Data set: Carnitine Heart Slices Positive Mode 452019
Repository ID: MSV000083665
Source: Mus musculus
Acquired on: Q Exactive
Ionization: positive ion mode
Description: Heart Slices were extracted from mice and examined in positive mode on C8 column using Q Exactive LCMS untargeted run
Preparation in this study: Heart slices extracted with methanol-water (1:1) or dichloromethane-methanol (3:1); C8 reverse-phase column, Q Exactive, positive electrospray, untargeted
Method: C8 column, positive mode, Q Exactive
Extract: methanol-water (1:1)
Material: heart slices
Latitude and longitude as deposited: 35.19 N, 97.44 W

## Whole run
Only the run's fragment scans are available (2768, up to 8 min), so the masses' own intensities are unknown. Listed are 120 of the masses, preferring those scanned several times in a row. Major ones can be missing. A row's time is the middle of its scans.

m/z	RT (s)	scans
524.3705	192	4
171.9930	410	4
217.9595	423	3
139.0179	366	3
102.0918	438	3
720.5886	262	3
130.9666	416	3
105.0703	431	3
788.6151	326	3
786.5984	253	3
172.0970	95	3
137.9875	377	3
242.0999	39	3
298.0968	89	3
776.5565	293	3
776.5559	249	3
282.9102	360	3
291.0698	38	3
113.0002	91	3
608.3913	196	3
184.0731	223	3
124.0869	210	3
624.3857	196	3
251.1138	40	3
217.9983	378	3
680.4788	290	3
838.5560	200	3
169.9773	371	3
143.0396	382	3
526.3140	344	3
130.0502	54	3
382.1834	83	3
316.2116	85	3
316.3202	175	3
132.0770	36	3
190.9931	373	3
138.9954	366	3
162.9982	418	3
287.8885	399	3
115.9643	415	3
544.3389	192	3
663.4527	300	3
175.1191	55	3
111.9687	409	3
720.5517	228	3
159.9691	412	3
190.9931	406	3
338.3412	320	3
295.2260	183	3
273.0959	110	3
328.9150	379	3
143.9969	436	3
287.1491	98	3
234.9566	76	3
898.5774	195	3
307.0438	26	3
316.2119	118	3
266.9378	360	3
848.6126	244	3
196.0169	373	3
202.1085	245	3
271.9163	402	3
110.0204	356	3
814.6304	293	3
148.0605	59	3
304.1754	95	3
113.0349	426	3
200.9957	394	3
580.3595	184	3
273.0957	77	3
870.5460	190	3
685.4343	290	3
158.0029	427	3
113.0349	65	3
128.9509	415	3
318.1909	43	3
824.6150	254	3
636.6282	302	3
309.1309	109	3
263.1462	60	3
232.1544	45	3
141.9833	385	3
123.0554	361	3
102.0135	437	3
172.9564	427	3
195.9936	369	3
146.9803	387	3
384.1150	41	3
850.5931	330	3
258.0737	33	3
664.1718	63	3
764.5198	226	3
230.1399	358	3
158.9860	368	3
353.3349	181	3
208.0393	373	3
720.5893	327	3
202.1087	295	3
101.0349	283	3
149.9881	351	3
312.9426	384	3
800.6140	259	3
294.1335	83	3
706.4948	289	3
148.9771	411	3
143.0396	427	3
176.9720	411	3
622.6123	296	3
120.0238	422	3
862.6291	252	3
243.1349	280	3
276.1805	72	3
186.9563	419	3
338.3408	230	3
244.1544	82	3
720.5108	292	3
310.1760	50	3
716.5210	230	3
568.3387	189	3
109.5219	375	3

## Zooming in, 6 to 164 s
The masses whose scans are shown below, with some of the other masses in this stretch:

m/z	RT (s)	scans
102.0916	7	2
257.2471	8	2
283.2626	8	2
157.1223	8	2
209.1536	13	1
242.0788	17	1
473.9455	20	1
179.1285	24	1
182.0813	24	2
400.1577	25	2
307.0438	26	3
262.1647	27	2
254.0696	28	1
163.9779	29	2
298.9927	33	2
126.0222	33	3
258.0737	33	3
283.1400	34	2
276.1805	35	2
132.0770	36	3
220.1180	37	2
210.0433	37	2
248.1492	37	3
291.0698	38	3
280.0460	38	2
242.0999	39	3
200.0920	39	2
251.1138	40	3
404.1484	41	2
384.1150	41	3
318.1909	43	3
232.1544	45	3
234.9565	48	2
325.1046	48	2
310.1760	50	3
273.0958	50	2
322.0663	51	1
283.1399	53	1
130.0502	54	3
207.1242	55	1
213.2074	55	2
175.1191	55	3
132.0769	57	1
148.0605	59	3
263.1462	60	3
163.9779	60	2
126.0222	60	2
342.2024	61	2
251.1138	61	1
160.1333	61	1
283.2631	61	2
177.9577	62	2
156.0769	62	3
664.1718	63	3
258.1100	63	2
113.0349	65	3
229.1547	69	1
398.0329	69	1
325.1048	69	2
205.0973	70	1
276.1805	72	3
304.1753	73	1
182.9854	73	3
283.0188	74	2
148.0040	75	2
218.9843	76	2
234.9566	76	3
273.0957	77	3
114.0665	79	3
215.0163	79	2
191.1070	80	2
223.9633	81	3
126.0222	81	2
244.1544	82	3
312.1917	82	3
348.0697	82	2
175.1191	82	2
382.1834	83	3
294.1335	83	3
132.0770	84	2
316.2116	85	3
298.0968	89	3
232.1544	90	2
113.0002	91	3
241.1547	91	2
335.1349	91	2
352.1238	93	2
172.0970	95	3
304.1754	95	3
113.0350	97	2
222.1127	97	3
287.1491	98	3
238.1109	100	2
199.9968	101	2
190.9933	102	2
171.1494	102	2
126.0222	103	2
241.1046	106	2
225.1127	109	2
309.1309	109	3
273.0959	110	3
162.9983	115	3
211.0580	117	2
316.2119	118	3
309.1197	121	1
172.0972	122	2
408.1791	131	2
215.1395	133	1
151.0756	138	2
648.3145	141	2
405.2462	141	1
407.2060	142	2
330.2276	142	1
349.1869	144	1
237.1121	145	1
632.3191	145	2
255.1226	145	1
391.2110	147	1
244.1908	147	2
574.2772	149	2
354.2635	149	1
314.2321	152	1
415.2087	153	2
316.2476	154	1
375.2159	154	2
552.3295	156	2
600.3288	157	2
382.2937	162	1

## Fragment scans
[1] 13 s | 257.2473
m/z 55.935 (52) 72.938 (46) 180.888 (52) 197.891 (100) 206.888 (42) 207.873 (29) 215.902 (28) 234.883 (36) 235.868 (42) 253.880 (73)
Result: Reads as inorganic or metal-containing ion.

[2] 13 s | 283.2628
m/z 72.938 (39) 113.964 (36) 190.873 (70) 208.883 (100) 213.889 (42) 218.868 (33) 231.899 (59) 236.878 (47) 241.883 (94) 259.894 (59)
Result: Reads as inorganic or metal-containing ion.

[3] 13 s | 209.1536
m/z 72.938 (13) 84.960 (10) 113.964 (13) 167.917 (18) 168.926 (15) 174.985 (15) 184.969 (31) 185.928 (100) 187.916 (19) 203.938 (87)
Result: Composition C13H21O2+; not identified further. This scan alone may not settle the call. Some main peaks are unassigned, so the spectrum may be mixed.

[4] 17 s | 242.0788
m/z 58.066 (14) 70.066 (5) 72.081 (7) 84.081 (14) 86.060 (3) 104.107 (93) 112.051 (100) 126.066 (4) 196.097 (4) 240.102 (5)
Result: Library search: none. No formula scored well. By mass alone: 112.051 C4H6N3O+, 104.107 C5H14NO+, 84.081 C5H10N+, 72.081 C4H10N+, 70.066 C4H8N+, 58.066 C3H8N+.

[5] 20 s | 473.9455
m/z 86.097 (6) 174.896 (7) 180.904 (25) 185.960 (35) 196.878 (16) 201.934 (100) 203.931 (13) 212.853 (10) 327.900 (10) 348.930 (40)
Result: Reads as inorganic or metal-containing ion.

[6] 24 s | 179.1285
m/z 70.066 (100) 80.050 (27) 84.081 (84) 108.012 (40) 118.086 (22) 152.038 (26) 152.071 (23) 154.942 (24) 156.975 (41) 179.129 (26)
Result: Best ion formula, uncertain: C9H15N4+.

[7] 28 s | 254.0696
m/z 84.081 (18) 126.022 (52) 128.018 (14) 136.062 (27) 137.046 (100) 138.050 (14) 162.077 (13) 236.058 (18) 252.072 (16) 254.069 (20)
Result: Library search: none. No formula scored well. By mass alone: 84.081 C5H10N+.

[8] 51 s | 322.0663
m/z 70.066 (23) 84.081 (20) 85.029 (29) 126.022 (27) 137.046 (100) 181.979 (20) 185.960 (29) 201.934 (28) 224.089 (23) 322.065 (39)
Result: Likely formula C9H18NO8P ([M+Na]+, ion C9H18NNaO8P+). Another ion of the same compound would help confirm this.
Fragment ions:
322.065 = precursor
224.089 = C9H15NNaO4+
137.046 = C4H9O5+
85.029 = C4H5O2+
84.081 = C5H10N+
70.066 = C4H8N+

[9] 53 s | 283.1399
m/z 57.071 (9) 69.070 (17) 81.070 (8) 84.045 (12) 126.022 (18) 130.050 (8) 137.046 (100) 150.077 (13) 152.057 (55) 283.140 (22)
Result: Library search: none. No formula scored well. By mass alone: 130.050 C5H8NO3+, 84.045 C4H6NO+, 81.070 C6H9+, 69.070 C5H9+, 57.071 C4H9+.

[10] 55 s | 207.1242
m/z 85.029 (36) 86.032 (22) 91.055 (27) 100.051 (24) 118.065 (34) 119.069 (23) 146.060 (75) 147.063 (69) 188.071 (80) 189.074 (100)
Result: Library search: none. No formula scored well. By mass alone: 118.065 C8H8N+.

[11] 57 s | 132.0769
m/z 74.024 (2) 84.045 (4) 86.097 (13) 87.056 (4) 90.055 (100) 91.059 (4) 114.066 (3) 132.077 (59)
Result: [M+H]+ of C4H9N3O2, probably Creatine, CN(CC(=O)O)C(=N)N.
Fragment ions:
132.077 = precursor
90.055 = C3H8NO2+
87.056 = C3H7N2O+
Possible structures for C4H9N3O2 [M+H]+ (probability):
Creatine, CN(CC(=O)O)C(=N)N: 0.89
not listed: 0.11

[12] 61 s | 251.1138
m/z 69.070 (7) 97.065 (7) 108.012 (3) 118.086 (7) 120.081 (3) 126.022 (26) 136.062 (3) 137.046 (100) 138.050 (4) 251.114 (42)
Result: Best ion formula, uncertain: C11H15N4O3+. This scan alone may not settle the call.
Fragment ions:
251.114 = precursor
137.046 = C5H5N4O+
118.086 = C5H12NO2+
97.065 = C6H9O+
69.070 = C5H9+

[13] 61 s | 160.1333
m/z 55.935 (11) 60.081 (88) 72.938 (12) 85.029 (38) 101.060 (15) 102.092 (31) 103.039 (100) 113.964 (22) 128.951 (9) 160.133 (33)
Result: Composition C8H18NO2+; not identified further.
Fragment ions:
160.133 = precursor
102.092 = C5H12NO+
101.060 = C5H9O2+
85.029 = C4H5O2+
60.081 = C3H10N+
Possible structures for C8H18NO2 [M]+ (probability):
(2-hydroxy-4-oxopentyl)-trimethylazanium, CC(=O)CC(O)C[N+](C)(C)C: 0.33
not listed: 0.67

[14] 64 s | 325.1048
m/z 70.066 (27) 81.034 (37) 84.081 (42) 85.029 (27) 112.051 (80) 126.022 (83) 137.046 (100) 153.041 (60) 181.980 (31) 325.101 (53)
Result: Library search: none. No formula scored well. By mass alone: 112.051 C4H6N3O+, 85.029 C4H5O2+, 84.081 C5H10N+, 81.034 C5H5O+, 70.066 C4H8N+.

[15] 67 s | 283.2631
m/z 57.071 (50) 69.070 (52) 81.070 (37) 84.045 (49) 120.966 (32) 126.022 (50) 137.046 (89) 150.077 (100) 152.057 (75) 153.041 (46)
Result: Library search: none. No formula scored well. By mass alone: 81.070 C6H9+, 69.070 C5H9+, 57.071 C4H9+.

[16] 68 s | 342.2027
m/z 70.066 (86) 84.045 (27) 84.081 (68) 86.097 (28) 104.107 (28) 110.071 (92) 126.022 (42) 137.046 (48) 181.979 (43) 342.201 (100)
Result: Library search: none. No formula scored well. By mass alone: 110.071 C5H8N3+, 104.107 C5H14NO+, 86.097 C5H12N+, 84.081 C5H10N+, 84.045 C4H6NO+, 70.066 C4H8N+.

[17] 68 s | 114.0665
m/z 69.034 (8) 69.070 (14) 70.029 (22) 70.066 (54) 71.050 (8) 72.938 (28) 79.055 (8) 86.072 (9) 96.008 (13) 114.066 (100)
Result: Best ion formula, uncertain: C4H8N3O+. This scan alone may not settle the call.

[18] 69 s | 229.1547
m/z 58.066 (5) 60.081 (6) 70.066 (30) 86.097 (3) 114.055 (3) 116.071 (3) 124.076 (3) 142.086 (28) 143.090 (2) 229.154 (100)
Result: [M]+ of C11H21N2O3; best candidate, uncertain: Tmap, CC(C(=O)N1CCCC1C(=O)[O-])[N+](C)(C)C. Class: Carboxylic acids and derivatives.
Fragment ions:
229.154 = precursor
142.086 = C7H12NO2+
124.076 = C7H10NO+
116.071 = C5H10NO2+
114.055 = C5H8NO2+
86.097 = C5H12N+
70.066 = C4H8N+
60.081 = C3H10N+
58.066 = C3H8N+
Possible structures for C11H20N2O3 [M]+ (probability):
Tmap, CC(C(=O)N1CCCC1C(=O)[O-])[N+](C)(C)C: 0.69
not listed: 0.31

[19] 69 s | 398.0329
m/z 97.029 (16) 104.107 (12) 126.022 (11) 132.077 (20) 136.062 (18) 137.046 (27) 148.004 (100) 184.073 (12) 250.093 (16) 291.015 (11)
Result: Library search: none. No formula scored well. By mass alone: 104.107 C5H14NO+, 97.029 C5H5O2+.

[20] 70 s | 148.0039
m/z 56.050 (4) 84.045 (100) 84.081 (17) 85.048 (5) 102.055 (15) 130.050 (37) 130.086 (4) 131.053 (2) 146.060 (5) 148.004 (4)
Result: Best ion formula, uncertain: C2H7NNaO3S+. The call may need more than this one scan. Some main peaks are unassigned, so the spectrum may be mixed.

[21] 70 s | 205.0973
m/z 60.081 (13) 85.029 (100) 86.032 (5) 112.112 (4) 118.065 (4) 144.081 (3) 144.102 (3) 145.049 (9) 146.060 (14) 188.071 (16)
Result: [M+H]+ of C11H12N2O2, probably Tryptophan, NC(Cc1c[nH]c2ccccc12)C(=O)O. Class: Indoles and derivatives.
Fragment ions:
188.071 = C11H10NO2+
146.060 = C9H8NO+
118.065 = C8H8N+ (piece *c1c[nH]c2ccccc12)
85.029 = C4H5O2+
Possible structures for C11H12N2O2 [M+H]+ (probability):
Tryptophan, NC(Cc1c[nH]c2ccccc12)C(=O)O: 0.81
not listed: 0.19

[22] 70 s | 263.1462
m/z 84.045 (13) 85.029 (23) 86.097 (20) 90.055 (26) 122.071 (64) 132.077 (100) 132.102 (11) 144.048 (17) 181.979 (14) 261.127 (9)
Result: This mass peaks at the same time as that of scan 11, and together they fit one molecule, C4H9N3O2, as [M+H]+ there and [2M+H]+ here. [2M+H]+ of C4H9N3O2; best candidate, uncertain: Creatine, CN(CC(=O)O)C(=N)N. Another ion of the same compound would help confirm this.
Fragment ions:
132.077 = C4H10N3O2+
122.071 = C6H8N3+
90.055 = C3H8NO2+
86.097 = C5H12N+
85.029 = C4H5O2+
84.045 = C4H6NO+

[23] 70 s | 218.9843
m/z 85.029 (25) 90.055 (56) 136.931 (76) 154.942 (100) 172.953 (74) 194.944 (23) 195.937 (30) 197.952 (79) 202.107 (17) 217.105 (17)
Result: Reads as inorganic or metal-containing ion.

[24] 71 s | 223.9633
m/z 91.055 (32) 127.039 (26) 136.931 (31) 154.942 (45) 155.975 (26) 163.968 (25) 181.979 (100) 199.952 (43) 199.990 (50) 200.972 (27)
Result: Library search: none. No formula scored well.

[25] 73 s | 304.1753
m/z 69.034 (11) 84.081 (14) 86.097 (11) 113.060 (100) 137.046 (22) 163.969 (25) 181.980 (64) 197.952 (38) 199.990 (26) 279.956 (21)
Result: [M+NH4]+ of C14H22O6, probably C=C(C)C(=O)OCCOCCOCCOC(=O)C(=C)C. Some main peaks are unassigned, so the spectrum may be mixed.

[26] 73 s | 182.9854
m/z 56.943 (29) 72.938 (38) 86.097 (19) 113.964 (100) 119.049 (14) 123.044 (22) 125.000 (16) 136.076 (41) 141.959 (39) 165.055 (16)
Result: Reads as inorganic or metal-containing ion.

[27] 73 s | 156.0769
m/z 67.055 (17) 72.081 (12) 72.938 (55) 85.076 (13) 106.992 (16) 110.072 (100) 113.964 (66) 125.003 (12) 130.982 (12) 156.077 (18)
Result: histidine, NC(Cc1c[nH]cn1)C(=O)O; C6H9N3O2, [M+H]+. No standard was run.

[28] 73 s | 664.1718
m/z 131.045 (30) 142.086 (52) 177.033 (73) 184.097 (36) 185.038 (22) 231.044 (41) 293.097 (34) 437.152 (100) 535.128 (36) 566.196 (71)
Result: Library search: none. No formula scored well. Neutral losses: H3PO4 to 566.196.

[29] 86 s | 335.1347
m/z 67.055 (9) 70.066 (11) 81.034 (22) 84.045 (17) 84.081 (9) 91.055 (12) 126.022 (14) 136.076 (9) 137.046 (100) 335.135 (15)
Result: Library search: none. Tentative formulas, best first: C15H19N4O5+ 0.56. Top candidate: [M+H]+ of C15H18N4O5. Under C15H19N4O5+: peaks explained: 136.076 C8H10NO+, 91.055 C7H7+, 84.081 C5H10N+, 84.045 C4H6NO+, 81.034 C5H5O+, 70.066 C4H8N+, 67.055 C5H7+.

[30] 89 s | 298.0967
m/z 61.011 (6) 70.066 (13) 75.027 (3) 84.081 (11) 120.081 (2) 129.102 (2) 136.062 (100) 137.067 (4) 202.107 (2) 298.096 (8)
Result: Formula C11H15N5O3S, ion [M+H]+. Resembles 5'-methylthioadenosine (CSCC1OC(n2cnc3c(N)ncnc32)C(O)C1O) but not peak for peak; possibly an isomer.
Fragment ions:
298.096 = precursor
136.062 = C5H6N5+
75.027 = C3H7S+
61.011 = C2H5S+

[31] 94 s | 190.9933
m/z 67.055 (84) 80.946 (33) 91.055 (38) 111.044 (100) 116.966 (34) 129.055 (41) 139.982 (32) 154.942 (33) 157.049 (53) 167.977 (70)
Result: Reads as inorganic or metal-containing ion. This scan alone may not settle the call.

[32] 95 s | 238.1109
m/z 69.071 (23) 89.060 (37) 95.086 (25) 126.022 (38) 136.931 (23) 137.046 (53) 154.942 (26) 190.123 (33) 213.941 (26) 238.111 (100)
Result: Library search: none. No formula scored well. By mass alone: 95.086 C7H11+, 89.060 C4H9O2+, 69.071 C5H9+.

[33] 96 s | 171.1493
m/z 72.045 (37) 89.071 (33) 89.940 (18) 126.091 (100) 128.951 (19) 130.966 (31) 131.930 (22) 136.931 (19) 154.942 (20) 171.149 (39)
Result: Best ion formula, uncertain: C9H19N2O+.
Fragment ions:
171.149 = precursor
126.091 = C7H12NO+
89.071 = C3H9N2O+
72.045 = C3H6NO+

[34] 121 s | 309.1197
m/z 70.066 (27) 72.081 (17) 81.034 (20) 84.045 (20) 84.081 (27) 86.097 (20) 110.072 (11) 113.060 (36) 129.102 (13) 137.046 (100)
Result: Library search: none. Tentative formulas, best first: C13H17N4O5+ 0.10. By mass alone: 86.097 C5H12N+, 84.081 C5H10N+, 84.045 C4H6NO+, 81.034 C5H5O+, 72.081 C4H10N+, 70.066 C4H8N+.

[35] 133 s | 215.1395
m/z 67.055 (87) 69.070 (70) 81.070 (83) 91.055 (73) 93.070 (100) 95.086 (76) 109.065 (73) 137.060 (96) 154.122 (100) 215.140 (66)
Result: Composition C10H19N2O3+; not identified further.
Fragment ions:
215.140 = precursor
154.122 = C9H16NO+
137.060 = C8H9O2+
109.065 = C7H9O+
95.086 = C7H11+
93.070 = C7H9+
91.055 = C7H7+
81.070 = C6H9+
69.070 = C5H9+
67.055 = C5H7+

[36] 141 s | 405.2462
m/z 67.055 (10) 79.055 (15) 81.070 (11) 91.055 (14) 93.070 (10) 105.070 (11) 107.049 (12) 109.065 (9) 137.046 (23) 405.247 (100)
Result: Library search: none. No formula scored well. By mass alone: 109.065 C7H9O+, 105.070 C8H9+, 93.070 C7H9+, 91.055 C7H7+, 81.070 C6H9+, 79.055 C6H7+, 67.055 C5H7+.

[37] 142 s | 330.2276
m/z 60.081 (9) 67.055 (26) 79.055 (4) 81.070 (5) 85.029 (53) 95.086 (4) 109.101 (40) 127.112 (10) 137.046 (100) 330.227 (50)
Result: CAR 10:1;O, C17H31NO5, [M+H]+; acylcarnitine by its class-specific fragments.
Fragment ions:
330.227 = precursor
137.046 = C4H9O5+
127.112 = C8H15O+
109.101 = C8H13+
85.029 = C4H5O2+
81.070 = C6H9+
67.055 = C5H7+
60.081 = C3H10N+

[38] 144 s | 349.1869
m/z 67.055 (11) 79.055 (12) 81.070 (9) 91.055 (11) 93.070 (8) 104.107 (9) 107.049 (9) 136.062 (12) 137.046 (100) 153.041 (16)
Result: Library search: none. Tentative formulas, best first: C17H25N4O4+ 0.31. By mass alone: 104.107 C5H14NO+, 93.070 C7H9+, 91.055 C7H7+, 81.070 C6H9+, 79.055 C6H7+, 67.055 C5H7+.

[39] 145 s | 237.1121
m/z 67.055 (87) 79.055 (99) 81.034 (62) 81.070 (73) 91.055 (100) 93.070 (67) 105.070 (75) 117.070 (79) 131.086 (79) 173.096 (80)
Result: Composition C13H17O4+; not identified further.
Fragment ions:
173.096 = C12H13O+
131.086 = C10H11+
117.070 = C9H9+
105.070 = C8H9+
93.070 = C7H9+
91.055 = C7H7+
81.070 = C6H9+
81.034 = C5H5O+
79.055 = C6H7+
67.055 = C5H7+

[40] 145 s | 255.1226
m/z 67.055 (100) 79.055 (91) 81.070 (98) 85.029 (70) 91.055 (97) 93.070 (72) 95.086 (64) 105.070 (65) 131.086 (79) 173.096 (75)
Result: Composition C13H19O5+; not identified further. Another ion of the same compound would help confirm this.
Fragment ions:
173.096 = C12H13O+
131.086 = C10H11+
105.070 = C8H9+
95.086 = C7H11+
93.070 = C7H9+
91.055 = C7H7+
85.029 = C4H5O2+
81.070 = C6H9+
79.055 = C6H7+
67.055 = C5H7+

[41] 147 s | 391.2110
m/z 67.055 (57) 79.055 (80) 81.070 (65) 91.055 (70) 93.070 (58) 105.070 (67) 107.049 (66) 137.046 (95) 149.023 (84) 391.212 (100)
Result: Level 4: C22H31O6+.
Fragment ions:
391.212 = precursor
149.023 = C8H5O3+
137.046 = C4H9O5+
107.049 = C7H7O+
105.070 = C8H9+
93.070 = C7H9+
91.055 = C7H7+
81.070 = C6H9+
79.055 = C6H7+
67.055 = C5H7+

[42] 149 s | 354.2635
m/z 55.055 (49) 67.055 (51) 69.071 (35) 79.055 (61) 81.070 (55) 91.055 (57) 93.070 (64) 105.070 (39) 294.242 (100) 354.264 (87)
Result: Composition C20H36NO4+; not identified further.
Fragment ions:
354.264 = precursor
294.242 = C18H32NO2+
105.070 = C8H9+
93.070 = C7H9+
91.055 = C7H7+
81.070 = C6H9+
79.055 = C6H7+
69.071 = C5H9+
67.055 = C5H7+
55.055 = C4H7+

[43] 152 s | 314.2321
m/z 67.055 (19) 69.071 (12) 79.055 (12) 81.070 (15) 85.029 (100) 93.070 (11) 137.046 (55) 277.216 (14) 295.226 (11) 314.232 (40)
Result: Lipid: CAR 10:1 (C17H31NO4, [M+H]+).
Fragment ions:
314.232 = precursor
93.070 = C7H9+
85.029 = C4H5O2+
81.070 = C6H9+
79.055 = C6H7+
69.071 = C5H9+
67.055 = C5H7+

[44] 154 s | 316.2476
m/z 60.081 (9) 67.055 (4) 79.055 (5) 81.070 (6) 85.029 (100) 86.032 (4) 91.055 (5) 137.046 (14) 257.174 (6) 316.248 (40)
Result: Fragments are those of a acylcarnitine. Mass fits CAR 10:0, C17H33NO4, as [M+H]+.
Fragment ions:
316.248 = precursor
91.055 = C7H7+
85.029 = C4H5O2+
81.070 = C6H9+
79.055 = C6H7+
67.055 = C5H7+
60.081 = C3H10N+

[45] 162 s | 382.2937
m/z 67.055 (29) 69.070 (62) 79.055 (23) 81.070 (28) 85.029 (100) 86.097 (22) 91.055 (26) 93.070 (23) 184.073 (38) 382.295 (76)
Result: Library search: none. No formula scored well. By mass alone: 93.070 C7H9+, 91.055 C7H7+, 86.097 C5H12N+, 85.029 C4H5O2+, 81.070 C6H9+, 79.055 C6H7+, 69.070 C5H9+, 67.055 C5H7+.

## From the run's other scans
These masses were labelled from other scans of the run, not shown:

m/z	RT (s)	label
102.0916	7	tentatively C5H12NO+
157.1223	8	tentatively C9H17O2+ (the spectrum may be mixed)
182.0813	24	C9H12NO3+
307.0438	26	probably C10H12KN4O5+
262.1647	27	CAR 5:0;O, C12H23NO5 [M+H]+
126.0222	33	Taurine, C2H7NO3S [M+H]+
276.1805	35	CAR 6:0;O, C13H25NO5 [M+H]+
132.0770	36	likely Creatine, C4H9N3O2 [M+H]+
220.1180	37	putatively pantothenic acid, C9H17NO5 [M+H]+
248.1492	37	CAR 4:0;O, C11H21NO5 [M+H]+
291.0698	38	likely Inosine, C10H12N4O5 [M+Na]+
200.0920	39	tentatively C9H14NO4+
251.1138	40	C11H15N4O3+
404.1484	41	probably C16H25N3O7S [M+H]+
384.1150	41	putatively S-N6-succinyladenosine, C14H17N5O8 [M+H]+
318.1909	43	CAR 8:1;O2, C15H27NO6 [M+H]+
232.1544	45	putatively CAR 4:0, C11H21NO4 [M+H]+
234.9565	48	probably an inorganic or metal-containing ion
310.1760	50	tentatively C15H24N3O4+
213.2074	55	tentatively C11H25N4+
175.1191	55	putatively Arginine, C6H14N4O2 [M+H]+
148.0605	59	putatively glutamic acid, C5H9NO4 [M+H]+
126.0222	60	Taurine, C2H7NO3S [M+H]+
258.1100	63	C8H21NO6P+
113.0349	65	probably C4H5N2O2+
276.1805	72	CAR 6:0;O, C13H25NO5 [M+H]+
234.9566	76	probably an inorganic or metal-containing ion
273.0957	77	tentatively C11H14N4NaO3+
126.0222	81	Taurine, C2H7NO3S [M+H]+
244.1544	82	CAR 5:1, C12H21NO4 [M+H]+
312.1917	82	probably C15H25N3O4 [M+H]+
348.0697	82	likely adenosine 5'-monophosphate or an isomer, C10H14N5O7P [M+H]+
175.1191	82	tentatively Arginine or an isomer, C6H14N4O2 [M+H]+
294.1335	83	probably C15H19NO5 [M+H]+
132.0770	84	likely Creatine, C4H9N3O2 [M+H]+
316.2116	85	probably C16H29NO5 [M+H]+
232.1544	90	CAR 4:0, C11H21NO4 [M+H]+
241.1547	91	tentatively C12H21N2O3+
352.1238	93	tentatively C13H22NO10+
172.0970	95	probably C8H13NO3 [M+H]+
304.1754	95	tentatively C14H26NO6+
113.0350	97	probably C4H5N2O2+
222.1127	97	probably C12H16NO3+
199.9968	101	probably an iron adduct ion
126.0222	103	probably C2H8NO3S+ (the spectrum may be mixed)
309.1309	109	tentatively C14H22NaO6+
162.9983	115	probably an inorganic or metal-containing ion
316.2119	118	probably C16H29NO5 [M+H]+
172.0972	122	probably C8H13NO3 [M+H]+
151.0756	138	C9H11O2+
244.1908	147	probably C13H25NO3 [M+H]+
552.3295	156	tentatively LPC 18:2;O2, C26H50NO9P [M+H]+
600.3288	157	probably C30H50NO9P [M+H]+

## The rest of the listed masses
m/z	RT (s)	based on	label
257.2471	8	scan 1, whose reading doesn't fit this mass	unknown
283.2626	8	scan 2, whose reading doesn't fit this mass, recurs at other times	unknown (perhaps background, or a peak's tail)
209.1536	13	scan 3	probably C13H21O2+ (the spectrum may be mixed)
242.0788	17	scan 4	unknown
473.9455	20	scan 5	probably an inorganic or metal-containing ion
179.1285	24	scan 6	tentatively C9H15N4+
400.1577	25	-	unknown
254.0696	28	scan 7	unknown
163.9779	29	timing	probably [M+K]+ of the molecule that gives 126.0222 (Taurine)
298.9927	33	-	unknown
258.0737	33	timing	probably [M+K]+ of the molecule that gives 220.1180 (putatively pantothenic acid)
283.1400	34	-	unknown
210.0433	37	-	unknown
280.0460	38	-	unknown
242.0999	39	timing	probably [M+Na]+ of the molecule that gives 220.1180 (putatively pantothenic acid)
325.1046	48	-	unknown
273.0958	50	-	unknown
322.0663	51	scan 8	probably C9H18NO8P [M+Na]+
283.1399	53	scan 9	unknown
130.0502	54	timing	probably [M+H-H2O]+ of the molecule that gives 148.0605 (putatively glutamic acid)
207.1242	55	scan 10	unknown
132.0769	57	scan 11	likely Creatine, C4H9N3O2 [M+H]+
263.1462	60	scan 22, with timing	probably [2M+H]+ of the molecule that gives 132.0769 (likely Creatine)
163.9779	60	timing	probably [M+K]+ of the molecule that gives 126.0222 (Taurine)
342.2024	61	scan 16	unknown
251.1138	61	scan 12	tentatively C11H15N4O3+
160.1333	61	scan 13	C8H18NO2+
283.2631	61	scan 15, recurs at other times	unknown (perhaps background, or a peak's tail)
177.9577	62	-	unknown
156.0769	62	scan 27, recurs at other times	likely histidine, C6H9N3O2 [M+H]+ (perhaps background, or a peak's tail)
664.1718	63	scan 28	unknown
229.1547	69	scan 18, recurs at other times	tentatively Tmap, C11H21N2O3 [M]+ (perhaps background, or a peak's tail)
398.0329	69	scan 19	unknown
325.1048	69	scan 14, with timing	probably [M+K]+ of the molecule that gives 304.1753 (likely C=C(C)C(=O)OCCOCCOCCOC(=O)C(=C)C), usually a lab contaminant
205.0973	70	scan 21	likely Tryptophan, C11H12N2O2 [M+H]+
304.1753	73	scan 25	likely C=C(C)C(=O)OCCOCCOCCOC(=O)C(=C)C, C14H22O6 [M+NH4]+ (the spectrum may be mixed), usually a lab contaminant
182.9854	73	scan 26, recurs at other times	probably an inorganic or metal-containing ion (perhaps background, or a peak's tail)
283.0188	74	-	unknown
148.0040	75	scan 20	tentatively C2H7NNaO3S+ (the spectrum may be mixed)
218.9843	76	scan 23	probably an inorganic or metal-containing ion
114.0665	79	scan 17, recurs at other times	tentatively C4H8N3O+ (perhaps background, or a peak's tail)
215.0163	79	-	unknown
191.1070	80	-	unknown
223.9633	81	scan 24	unknown
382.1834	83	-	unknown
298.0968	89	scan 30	tentatively 5'-methylthioadenosine or an isomer, C11H15N5O3S [M+H]+
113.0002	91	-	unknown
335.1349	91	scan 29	unknown
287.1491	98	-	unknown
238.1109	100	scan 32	unknown
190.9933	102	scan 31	probably an inorganic or metal-containing ion
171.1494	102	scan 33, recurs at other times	tentatively C9H19N2O+ (perhaps background, or a peak's tail)
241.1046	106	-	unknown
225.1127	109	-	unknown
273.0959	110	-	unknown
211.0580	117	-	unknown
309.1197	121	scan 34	unknown
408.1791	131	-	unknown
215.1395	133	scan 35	C10H19N2O3+
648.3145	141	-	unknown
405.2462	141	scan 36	unknown
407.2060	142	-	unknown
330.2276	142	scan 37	CAR 10:1;O, C17H31NO5 [M+H]+
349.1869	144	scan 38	unknown
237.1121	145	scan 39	C13H17O4+
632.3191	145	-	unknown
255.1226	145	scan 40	probably C13H19O5+
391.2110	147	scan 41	C22H31O6+
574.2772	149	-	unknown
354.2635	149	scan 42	C20H36NO4+
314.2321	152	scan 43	CAR 10:1, C17H31NO4 [M+H]+
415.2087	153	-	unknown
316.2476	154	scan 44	CAR 10:0, C17H33NO4 [M+H]+
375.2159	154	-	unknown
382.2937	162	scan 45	unknown

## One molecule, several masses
- At 33 s, 2 masses probably come from one molecule, Taurine (C2H7NO3S): 126.0222 [M+H]+ and 163.9779 [M+K]+.
- At 37 s, 3 masses probably come from one molecule, putatively pantothenic acid (C9H17NO5): 220.1180 [M+H]+, 242.0999 [M+Na]+ and 258.0737 [M+K]+.
- At 57 s, 2 masses probably come from one molecule, likely Creatine (C4H9N3O2): 132.0769 [M+H]+ and 263.1462 [2M+H]+.
- At 59 s, 2 masses probably come from one molecule, putatively glutamic acid (C5H9NO4): 148.0605 [M+H]+ and 130.0502 [M+H-H2O]+.
- At 60 s, 2 masses probably come from one molecule, Taurine (C2H7NO3S): 126.0222 [M+H]+ and 163.9779 [M+K]+.
- At 73 s, 2 masses probably come from one molecule, likely C=C(C)C(=O)OCCOCCOCCOC(=O)C(=C)C (C14H22O6), usually a lab contaminant: 304.1753 [M+NH4]+ and 325.1048 [M+K]+.